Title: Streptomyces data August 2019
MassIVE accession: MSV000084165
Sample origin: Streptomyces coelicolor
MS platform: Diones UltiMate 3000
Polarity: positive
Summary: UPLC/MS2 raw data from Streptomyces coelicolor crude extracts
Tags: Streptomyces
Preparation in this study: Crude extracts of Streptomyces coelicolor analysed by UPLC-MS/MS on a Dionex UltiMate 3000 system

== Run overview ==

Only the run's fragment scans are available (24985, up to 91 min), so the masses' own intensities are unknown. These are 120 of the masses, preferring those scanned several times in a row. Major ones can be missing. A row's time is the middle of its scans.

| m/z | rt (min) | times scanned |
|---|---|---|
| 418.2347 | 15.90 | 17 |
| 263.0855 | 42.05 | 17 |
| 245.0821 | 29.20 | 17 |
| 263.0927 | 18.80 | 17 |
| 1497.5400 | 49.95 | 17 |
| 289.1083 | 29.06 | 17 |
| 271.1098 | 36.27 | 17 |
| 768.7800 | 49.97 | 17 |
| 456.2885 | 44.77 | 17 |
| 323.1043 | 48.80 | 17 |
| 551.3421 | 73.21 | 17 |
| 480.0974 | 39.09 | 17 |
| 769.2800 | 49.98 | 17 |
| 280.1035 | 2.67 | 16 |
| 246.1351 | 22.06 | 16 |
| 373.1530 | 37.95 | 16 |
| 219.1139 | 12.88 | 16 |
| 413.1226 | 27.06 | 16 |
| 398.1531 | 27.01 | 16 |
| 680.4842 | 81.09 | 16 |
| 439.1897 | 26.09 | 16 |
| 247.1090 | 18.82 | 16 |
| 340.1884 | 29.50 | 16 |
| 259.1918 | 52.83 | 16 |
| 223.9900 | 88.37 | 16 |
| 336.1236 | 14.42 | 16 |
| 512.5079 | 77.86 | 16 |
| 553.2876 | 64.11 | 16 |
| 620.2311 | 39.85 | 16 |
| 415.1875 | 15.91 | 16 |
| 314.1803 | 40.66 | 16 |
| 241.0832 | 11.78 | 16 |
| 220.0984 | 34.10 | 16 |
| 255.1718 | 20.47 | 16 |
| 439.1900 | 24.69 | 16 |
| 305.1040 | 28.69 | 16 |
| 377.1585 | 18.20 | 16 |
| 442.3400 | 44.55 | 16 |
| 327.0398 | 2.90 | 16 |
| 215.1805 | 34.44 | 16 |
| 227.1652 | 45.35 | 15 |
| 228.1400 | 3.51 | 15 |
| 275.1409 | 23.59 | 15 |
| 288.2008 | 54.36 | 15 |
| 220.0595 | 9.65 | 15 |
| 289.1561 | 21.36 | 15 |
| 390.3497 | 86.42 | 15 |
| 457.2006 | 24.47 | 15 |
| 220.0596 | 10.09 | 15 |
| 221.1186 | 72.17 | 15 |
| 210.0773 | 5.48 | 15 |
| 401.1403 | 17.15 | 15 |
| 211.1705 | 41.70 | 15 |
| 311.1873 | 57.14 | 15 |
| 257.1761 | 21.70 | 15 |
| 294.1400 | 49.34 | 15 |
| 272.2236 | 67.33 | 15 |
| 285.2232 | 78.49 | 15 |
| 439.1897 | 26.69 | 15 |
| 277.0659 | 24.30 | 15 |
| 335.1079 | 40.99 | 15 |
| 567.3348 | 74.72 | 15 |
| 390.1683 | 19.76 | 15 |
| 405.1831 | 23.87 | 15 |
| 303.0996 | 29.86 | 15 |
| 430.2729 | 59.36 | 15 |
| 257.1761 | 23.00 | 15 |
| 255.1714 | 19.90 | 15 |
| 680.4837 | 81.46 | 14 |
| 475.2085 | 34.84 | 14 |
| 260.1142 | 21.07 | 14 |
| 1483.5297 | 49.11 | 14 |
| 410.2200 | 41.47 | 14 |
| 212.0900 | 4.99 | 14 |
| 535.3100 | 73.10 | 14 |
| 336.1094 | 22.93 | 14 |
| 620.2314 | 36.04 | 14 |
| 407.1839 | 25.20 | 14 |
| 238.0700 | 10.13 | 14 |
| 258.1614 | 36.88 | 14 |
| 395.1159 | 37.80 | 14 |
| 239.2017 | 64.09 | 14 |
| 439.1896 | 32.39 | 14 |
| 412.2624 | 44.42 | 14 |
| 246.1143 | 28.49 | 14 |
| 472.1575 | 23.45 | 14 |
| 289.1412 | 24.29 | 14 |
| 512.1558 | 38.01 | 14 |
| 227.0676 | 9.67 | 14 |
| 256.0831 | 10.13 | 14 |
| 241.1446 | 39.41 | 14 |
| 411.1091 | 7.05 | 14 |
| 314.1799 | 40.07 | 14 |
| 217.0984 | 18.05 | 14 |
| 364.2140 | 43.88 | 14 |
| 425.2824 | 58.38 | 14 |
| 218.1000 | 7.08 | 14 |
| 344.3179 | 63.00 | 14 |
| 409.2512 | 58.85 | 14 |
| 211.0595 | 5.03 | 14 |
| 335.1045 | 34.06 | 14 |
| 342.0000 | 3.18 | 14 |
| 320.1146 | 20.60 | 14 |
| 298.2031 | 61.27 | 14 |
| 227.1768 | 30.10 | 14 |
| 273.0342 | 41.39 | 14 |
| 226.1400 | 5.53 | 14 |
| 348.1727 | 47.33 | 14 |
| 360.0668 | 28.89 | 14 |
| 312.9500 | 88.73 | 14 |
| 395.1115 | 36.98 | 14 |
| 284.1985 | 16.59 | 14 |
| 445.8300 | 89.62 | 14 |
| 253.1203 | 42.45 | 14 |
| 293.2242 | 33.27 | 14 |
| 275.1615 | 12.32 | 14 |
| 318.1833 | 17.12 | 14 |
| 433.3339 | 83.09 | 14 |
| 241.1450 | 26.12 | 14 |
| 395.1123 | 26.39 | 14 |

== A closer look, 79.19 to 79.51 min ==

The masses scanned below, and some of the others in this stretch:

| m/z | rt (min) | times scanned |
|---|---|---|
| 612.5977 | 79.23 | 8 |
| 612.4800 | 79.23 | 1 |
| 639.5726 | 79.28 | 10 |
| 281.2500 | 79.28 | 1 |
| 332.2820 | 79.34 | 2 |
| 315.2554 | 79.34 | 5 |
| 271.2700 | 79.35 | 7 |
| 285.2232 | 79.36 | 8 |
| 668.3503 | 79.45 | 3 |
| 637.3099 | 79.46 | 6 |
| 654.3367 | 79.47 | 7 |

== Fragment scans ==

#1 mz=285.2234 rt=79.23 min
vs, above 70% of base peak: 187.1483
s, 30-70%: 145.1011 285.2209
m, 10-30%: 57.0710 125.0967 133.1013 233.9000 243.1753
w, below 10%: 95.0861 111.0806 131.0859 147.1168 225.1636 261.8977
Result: Ion formula C20H29O+; adduct and structure open. Confidence 1.00.
Fragment ions: 57.0710 C4H9+; 95.0861 C7H11+ loss of C13H18O; 111.0806 C7H11O+ loss of C13H18; 125.0967 C8H13O+ loss of C12H16; 131.0859 C10H11+ loss of C10H18O; 133.1013 C10H13+ loss of C10H16O; 145.1011 C11H13+ loss of C9H16O; 147.1168 C11H15+ loss of C9H14O; 187.1483 C14H19+ loss of C6H10O; 225.1636 C17H21+ loss of C3H8O; 243.1753 C17H23O+ loss of C3H6; 285.2209 C20H29O+ precursor

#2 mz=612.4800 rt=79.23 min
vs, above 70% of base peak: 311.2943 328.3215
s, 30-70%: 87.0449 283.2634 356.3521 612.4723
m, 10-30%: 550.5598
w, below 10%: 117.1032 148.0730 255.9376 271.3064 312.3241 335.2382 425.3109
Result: Ranked ion formulas (unconfirmed): C42H62NO2+, score 0.61. Assuming C42H62NO2+: fragments: 356.3521 C22H46NO2+, 335.2382 C24H31O+, 328.3215 C20H42NO2+, 311.2943 C20H39O2+, 283.2634 C18H35O2+, 87.0449 C4H7O2+. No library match.

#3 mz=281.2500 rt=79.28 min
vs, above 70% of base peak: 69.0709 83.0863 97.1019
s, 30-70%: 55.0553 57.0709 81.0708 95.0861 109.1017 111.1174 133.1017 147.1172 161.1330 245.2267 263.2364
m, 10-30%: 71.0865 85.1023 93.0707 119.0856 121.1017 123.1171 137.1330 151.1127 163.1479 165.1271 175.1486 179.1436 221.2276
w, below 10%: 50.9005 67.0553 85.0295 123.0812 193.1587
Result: Ion formula C18H33O2+; adduct and structure open. Confidence 1.00. Class: Fatty Acyls.
Fragment ions: 55.0553 C4H7+; 57.0709 C4H9+; 67.0553 C5H7+; 69.0709 C5H9+; 71.0865 C5H11+; 81.0708 C6H9+; 83.0863 C6H11+ loss of C12H22O2; 85.0295 C4H5O2+ loss of C14H28; 85.1023 C6H13+ loss of C12H20O2; 93.0707 C7H9+ loss of C11H24O2; 95.0861 C7H11+ loss of C11H22O2; 97.1019 C7H13+ loss of C11H20O2; 109.1017 C8H13+ loss of C10H20O2; 111.1174 C8H15+ loss of C10H18O2; 119.0856 C9H11+; 121.1017 C9H13+ loss of C9H20O2; 123.0812 C8H11O+ loss of C10H22O; 123.1171 C9H15+ loss of C9H18O2; 133.1017 C10H13+; 137.1330 C10H17+ loss of C8H16O2; 147.1172 C11H15+; 151.1127 C10H15O+ loss of C8H18O; 163.1479 C12H19+ loss of C6H14O2; 165.1271 C11H17O+ loss of C7H16O; 179.1436 C12H19O+ loss of C6H14O; 193.1587 C13H21O+ loss of C5H12O; 221.2276 C16H29+ loss of C2H4O2; 245.2267 C18H29+ loss of 2 H2O; 263.2364 C18H31O+ loss of H2O

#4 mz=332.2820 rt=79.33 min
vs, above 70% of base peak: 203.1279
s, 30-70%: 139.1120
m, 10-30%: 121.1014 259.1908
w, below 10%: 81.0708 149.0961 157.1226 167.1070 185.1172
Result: Likely Dibutyl sebacate, CCCCOC(=O)CCCCCCCCC(=O)OCCCC (C18H34O4, [M+NH4]+). Confidence 0.76.
Chance of each structure for C18H34O4 [M+NH4]+: Dibutyl sebacate, CCCCOC(=O)CCCCCCCCC(=O)OCCCC: 0.76; 1-O-butyl 10-O-(2-methylpropyl) decanedioate, CCCCOC(=O)CCCCCCCCC(=O)OCC(C)C: 0.03; other: 0.21
Fragment ions: 81.0708 C6H9+; 121.1014 C9H13+; 139.1120 C9H15O+; 149.0961 C10H13O+; 157.1226 C9H17O2+ from *CCCCC(=O)OCCCC; 167.1070 C10H15O2+; 203.1279 C10H19O4+ loss of C8H19N; 259.1908 C14H27O4+ from *OC(=O)CCCCCCCCC(=O)OCCCC

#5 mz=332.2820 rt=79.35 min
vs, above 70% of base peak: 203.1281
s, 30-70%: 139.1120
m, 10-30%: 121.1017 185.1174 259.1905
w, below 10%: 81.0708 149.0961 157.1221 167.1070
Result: Likely Dibutyl sebacate, CCCCOC(=O)CCCCCCCCC(=O)OCCCC (C18H34O4, [M+NH4]+). Confidence 0.76.
Chance of each structure for C18H34O4 [M+NH4]+: Dibutyl sebacate, CCCCOC(=O)CCCCCCCCC(=O)OCCCC: 0.76; 1-O-butyl 10-O-(2-methylpropyl) decanedioate, CCCCOC(=O)CCCCCCCCC(=O)OCC(C)C: 0.03; other: 0.21
Fragment ions: 81.0708 C6H9+; 121.1017 C9H13+; 139.1120 C9H15O+; 149.0961 C10H13O+; 157.1221 C9H17O2+ from *CCCCC(=O)OCCCC; 167.1070 C10H15O2+; 203.1281 C10H19O4+ loss of C8H19N; 259.1905 C14H27O4+ from *OC(=O)CCCCCCCCC(=O)OCCCC

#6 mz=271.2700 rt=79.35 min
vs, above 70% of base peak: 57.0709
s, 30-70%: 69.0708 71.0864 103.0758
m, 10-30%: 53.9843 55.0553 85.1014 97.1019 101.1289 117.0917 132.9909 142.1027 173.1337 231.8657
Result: Fragments with one fitting formula: 71.0864 C5H11+, 69.0708 C5H9+, 57.0709 C4H9+, 55.0553 C4H7+. No confident formula. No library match.

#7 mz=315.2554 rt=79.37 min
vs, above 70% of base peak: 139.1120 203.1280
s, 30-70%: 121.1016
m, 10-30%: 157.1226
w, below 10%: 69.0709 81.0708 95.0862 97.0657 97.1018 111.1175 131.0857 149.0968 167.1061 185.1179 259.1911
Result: Comes out with scan 4, and together they fit one molecule, C18H34O4, as [M+NH4]+ there and [M+H]+ here. Level 2: Dibutyl sebacate | C18H34O4 | [M+H]+ | CCCCOC(=O)CCCCCCCCC(=O)OCCCC.
Fragment ions: 69.0709 C5H9+; 81.0708 C6H9+; 95.0862 C7H11+; 97.0657 C6H9O+; 97.1018 C7H13+; 111.1175 C8H15+; 121.1016 C9H13+; 131.0857 C10H11+; 139.1120 C9H15O+ loss of C9H20O3; 149.0968 C10H13O+; 157.1226 C9H17O2+ from *CCCCC(=O)OCCCC; 167.1061 C10H15O2+; 185.1179 C10H17O3+ loss of C8H18O; 203.1280 C10H19O4+ loss of C8H16; 259.1911 C14H27O4+ from *OC(=O)CCCCCCCCC(=O)OCCCC

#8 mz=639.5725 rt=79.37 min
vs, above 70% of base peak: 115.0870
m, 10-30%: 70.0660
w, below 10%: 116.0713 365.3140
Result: Ion C38H75N2O5+, likely [M+H]+ of C38H74N2O5; structure open. Confidence 0.96. Class: Carboxylic acids and derivatives.
Chance of each structure for C38H74N2O5 [M+H]+: CCCCCCCCCCCCCCCCC(=O)OC(CCCCCCCCCCCCC)CC(=O)NC(CCCN)C(=O)O (in silico): 0.08; CCCCCCCCCCCCCCCCC(=O)OC(CCCCCCCC)CCCCCCC(=O)NC(CCCN)C(=O)O: 0.03; CC(C)CCCCCCCCCCCCCC(=O)OC(CCCCCCCCCCC(C)C)CC(=O)NC(CCCN)C(=O)O (in silico): 0.03; other: 0.86
Fragment ions: 70.0660 C4H8N+; 115.0870 C5H11N2O+; 116.0713 C5H10NO2+

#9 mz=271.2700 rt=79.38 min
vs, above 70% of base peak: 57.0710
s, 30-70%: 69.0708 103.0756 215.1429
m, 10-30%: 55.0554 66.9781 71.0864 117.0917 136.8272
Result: Fragments with one fitting formula: 71.0864 C5H11+, 69.0708 C5H9+, 57.0710 C4H9+. No confident formula. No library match.

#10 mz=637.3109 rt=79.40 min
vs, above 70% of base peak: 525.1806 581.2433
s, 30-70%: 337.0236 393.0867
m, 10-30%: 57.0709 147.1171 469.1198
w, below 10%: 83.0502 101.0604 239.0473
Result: [M+H]+ of C33H50O8P2; best candidate, uncertain: CC(C)(C)c1ccc(OP2(=O)OCC3(CO2)COP(=O)(Oc2ccc(C(C)(C)C)cc2C(C)(C)C)OC3)c(C(C)(C)C)c1. Confidence 0.65.
Chance of each structure for C33H50O8P2 [M+H]+: CC(C)(C)c1ccc(OP2(=O)OCC3(CO2)COP(=O)(Oc2ccc(C(C)(C)C)cc2C(C)(C)C)OC3)c(C(C)(C)C)c1: 0.65; other: 0.35
Fragment ions: 57.0709 C4H9+; 83.0502 C5H7O+; 101.0604 C5H9O2+; 147.1171 C11H15+; 239.0473 C11H12O4P+; 337.0236 C11H15O8P2+; 393.0867 C15H23O8P2+; 469.1198 C21H27O8P2+ loss of C12H24; 525.1806 C25H35O8P2+ loss of C8H16; 581.2433 C29H43O8P2+ loss of C4H8

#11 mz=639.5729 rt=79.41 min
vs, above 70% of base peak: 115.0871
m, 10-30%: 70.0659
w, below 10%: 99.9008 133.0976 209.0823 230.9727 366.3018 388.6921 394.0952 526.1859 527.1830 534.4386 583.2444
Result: Ion C38H75N2O5+, likely [M+H]+ of C38H74N2O5; structure open. Confidence 0.94. Class: Carboxylic acids and derivatives.
Chance of each structure for C38H74N2O5 [M+H]+: CCCCCCCCCCCCCCCC(=O)OC(CCCCCCCCCCCCCC)CC(=O)NC(CCCN)C(=O)O: 0.14; CCCCCCCCCCCCCC(=O)OC(CCCCCCCCCC)CCCCCCCC(=O)NC(CCCN)C(=O)O: 0.06; CCCCCCCCCCCCCCC(=O)OC(CCCCCCCCC)CCCCCCCC(=O)NC(CCCN)C(=O)O: 0.05; 5-amino-2-(9-tridecanoyloxyicosanoylamino)pentanoic acid, CCCCCCCCCCCCC(=O)OC(CCCCCCCCCCC)CCCCCCCC(=O)NC(CCCN)C(=O)O: 0.04; other: 0.71
Fragment ions: 70.0659 C4H8N+; 115.0871 C5H11N2O+; 133.0976 C5H13N2O2+; 209.0823 C11H13O4+; 366.3018 C22H40NO3+

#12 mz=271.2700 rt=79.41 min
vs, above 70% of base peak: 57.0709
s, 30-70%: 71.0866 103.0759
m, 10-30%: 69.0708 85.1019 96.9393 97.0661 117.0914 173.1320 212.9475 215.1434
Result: Fragments with one fitting formula: 71.0866 C5H11+, 69.0708 C5H9+, 57.0709 C4H9+. No confident formula. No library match.

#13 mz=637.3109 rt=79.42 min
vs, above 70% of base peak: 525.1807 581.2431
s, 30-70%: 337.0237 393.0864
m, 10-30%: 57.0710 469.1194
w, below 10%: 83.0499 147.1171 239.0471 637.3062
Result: [M+H]+ of C33H50O8P2; best candidate, uncertain: CC(C)(C)c1ccc(OP2(=O)OCC3(CO2)COP(=O)(Oc2ccc(C(C)(C)C)cc2C(C)(C)C)OC3)c(C(C)(C)C)c1. Confidence 0.65.
Chance of each structure for C33H50O8P2 [M+H]+: CC(C)(C)c1ccc(OP2(=O)OCC3(CO2)COP(=O)(Oc2ccc(C(C)(C)C)cc2C(C)(C)C)OC3)c(C(C)(C)C)c1: 0.65; other: 0.35
Fragment ions: 57.0710 C4H9+; 83.0499 C5H7O+; 147.1171 C11H15+; 239.0471 C11H12O4P+; 337.0237 C11H15O8P2+; 393.0864 C15H23O8P2+; 469.1194 C21H27O8P2+ loss of C12H24; 525.1807 C25H35O8P2+ loss of C8H16; 581.2431 C29H43O8P2+ loss of C4H8; 637.3062 C33H51O8P2+ precursor

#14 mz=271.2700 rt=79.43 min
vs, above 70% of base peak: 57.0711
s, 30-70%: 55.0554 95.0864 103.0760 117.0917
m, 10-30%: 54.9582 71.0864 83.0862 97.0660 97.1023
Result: Fragments with one fitting formula: 71.0864 C5H11+. No confident formula. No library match.

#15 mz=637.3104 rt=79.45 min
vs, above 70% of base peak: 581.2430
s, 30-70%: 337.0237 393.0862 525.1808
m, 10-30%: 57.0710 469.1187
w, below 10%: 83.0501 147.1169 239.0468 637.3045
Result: [M+H]+ of C33H50O8P2; best candidate, uncertain: CC(C)(C)c1ccc(OP2(=O)OCC3(CO2)COP(=O)(Oc2ccc(C(C)(C)C)cc2C(C)(C)C)OC3)c(C(C)(C)C)c1. Confidence 0.65.
Chance of each structure for C33H50O8P2 [M+H]+: CC(C)(C)c1ccc(OP2(=O)OCC3(CO2)COP(=O)(Oc2ccc(C(C)(C)C)cc2C(C)(C)C)OC3)c(C(C)(C)C)c1: 0.65; other: 0.35
Fragment ions: 57.0710 C4H9+; 83.0501 C5H7O+; 147.1169 C11H15+; 239.0468 C11H12O4P+; 337.0237 C11H15O8P2+; 393.0862 C15H23O8P2+; 469.1187 C21H27O8P2+ loss of C12H24; 525.1808 C25H35O8P2+ loss of C8H16; 581.2430 C29H43O8P2+ loss of C4H8; 637.3045 C33H51O8P2+ precursor

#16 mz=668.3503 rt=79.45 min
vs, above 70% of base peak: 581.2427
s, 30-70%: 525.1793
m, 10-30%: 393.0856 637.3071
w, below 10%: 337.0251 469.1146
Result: Precursor loses CH5N to 637.3071. Ranked ion formulas (unconfirmed): C34H54NO10S+, score 0.14. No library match.

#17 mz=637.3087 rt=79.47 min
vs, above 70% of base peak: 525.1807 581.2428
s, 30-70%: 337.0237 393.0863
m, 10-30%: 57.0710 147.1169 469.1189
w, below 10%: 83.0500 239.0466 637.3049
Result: [M+H]+ of C33H50O8P2; best candidate, uncertain: CC(C)(C)c1ccc(OP2(=O)OCC3(CO2)COP(=O)(Oc2ccc(C(C)(C)C)cc2C(C)(C)C)OC3)c(C(C)(C)C)c1. Confidence 0.65. Class: Organic phosphoric acids and derivatives.
Chance of each structure for C33H50O8P2 [M+H]+: CC(C)(C)c1ccc(OP2(=O)OCC3(CO2)COP(=O)(Oc2ccc(C(C)(C)C)cc2C(C)(C)C)OC3)c(C(C)(C)C)c1: 0.65; other: 0.35
Fragment ions: 57.0710 C4H9+; 83.0500 C5H7O+; 147.1169 C11H15+; 239.0466 C11H12O4P+; 337.0237 C11H15O8P2+; 393.0863 C15H23O8P2+; 469.1189 C21H27O8P2+ loss of C12H24; 525.1807 C25H35O8P2+ loss of C8H16; 581.2428 C29H43O8P2+ loss of C4H8; 637.3049 C33H51O8P2+ precursor

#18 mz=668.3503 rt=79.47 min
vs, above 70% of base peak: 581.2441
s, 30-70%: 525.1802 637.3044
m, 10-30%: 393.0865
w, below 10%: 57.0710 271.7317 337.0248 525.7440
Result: Precursor loses CH5N to 637.3044. Ranked ion formulas (unconfirmed): C34H54NO10S+, score 0.41. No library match.

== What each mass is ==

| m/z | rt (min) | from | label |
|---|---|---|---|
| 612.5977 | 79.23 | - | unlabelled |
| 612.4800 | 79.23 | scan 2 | unlabelled |
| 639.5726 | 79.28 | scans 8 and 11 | probably C38H74N2O5 [M+H]+ |
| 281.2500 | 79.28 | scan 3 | C18H33O2+ |
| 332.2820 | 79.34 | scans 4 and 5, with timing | probably [M+NH4]+ of the molecule that gives 315.2554 (putatively Dibutyl sebacate), usually a lab contaminant |
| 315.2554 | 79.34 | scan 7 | putatively Dibutyl sebacate, C18H34O4 [M+H]+, usually a lab contaminant |
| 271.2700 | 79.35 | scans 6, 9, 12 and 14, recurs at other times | unlabelled (perhaps background, or a peak's tail) |
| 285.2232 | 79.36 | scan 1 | C20H29O+ |
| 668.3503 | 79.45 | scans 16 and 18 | unlabelled |
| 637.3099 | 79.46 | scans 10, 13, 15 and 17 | tentatively CC(C)(C)c1ccc(OP2(=O)OCC3(CO2)COP(=O)(Oc2ccc(C(C)(C)C)cc2C(C)(C)C)OC3)c(C(C)(C)C)c1, C33H50O8P2 [M+H]+, usually a lab contaminant |
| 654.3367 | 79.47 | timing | probably [M+NH4]+ of the molecule that gives 637.3099 (C33H50O8P2), usually a lab contaminant |

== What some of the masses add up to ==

- At 79.34 min, 2 masses probably come from one molecule, putatively Dibutyl sebacate (C18H34O4), usually a lab contaminant: 315.2554 [M+H]+ and 332.2820 [M+NH4]+.
- At 79.46 min, 2 masses probably come from one molecule, tentatively CC(C)(C)c1ccc(OP2(=O)OCC3(CO2)COP(=O)(Oc2ccc(C(C)(C)C)cc2C(C)(C)C)OC3)c(C(C)(C)C)c1 (C33H50O8P2), usually a lab contaminant: 637.3099 [M+H]+ and 654.3367 [M+NH4]+.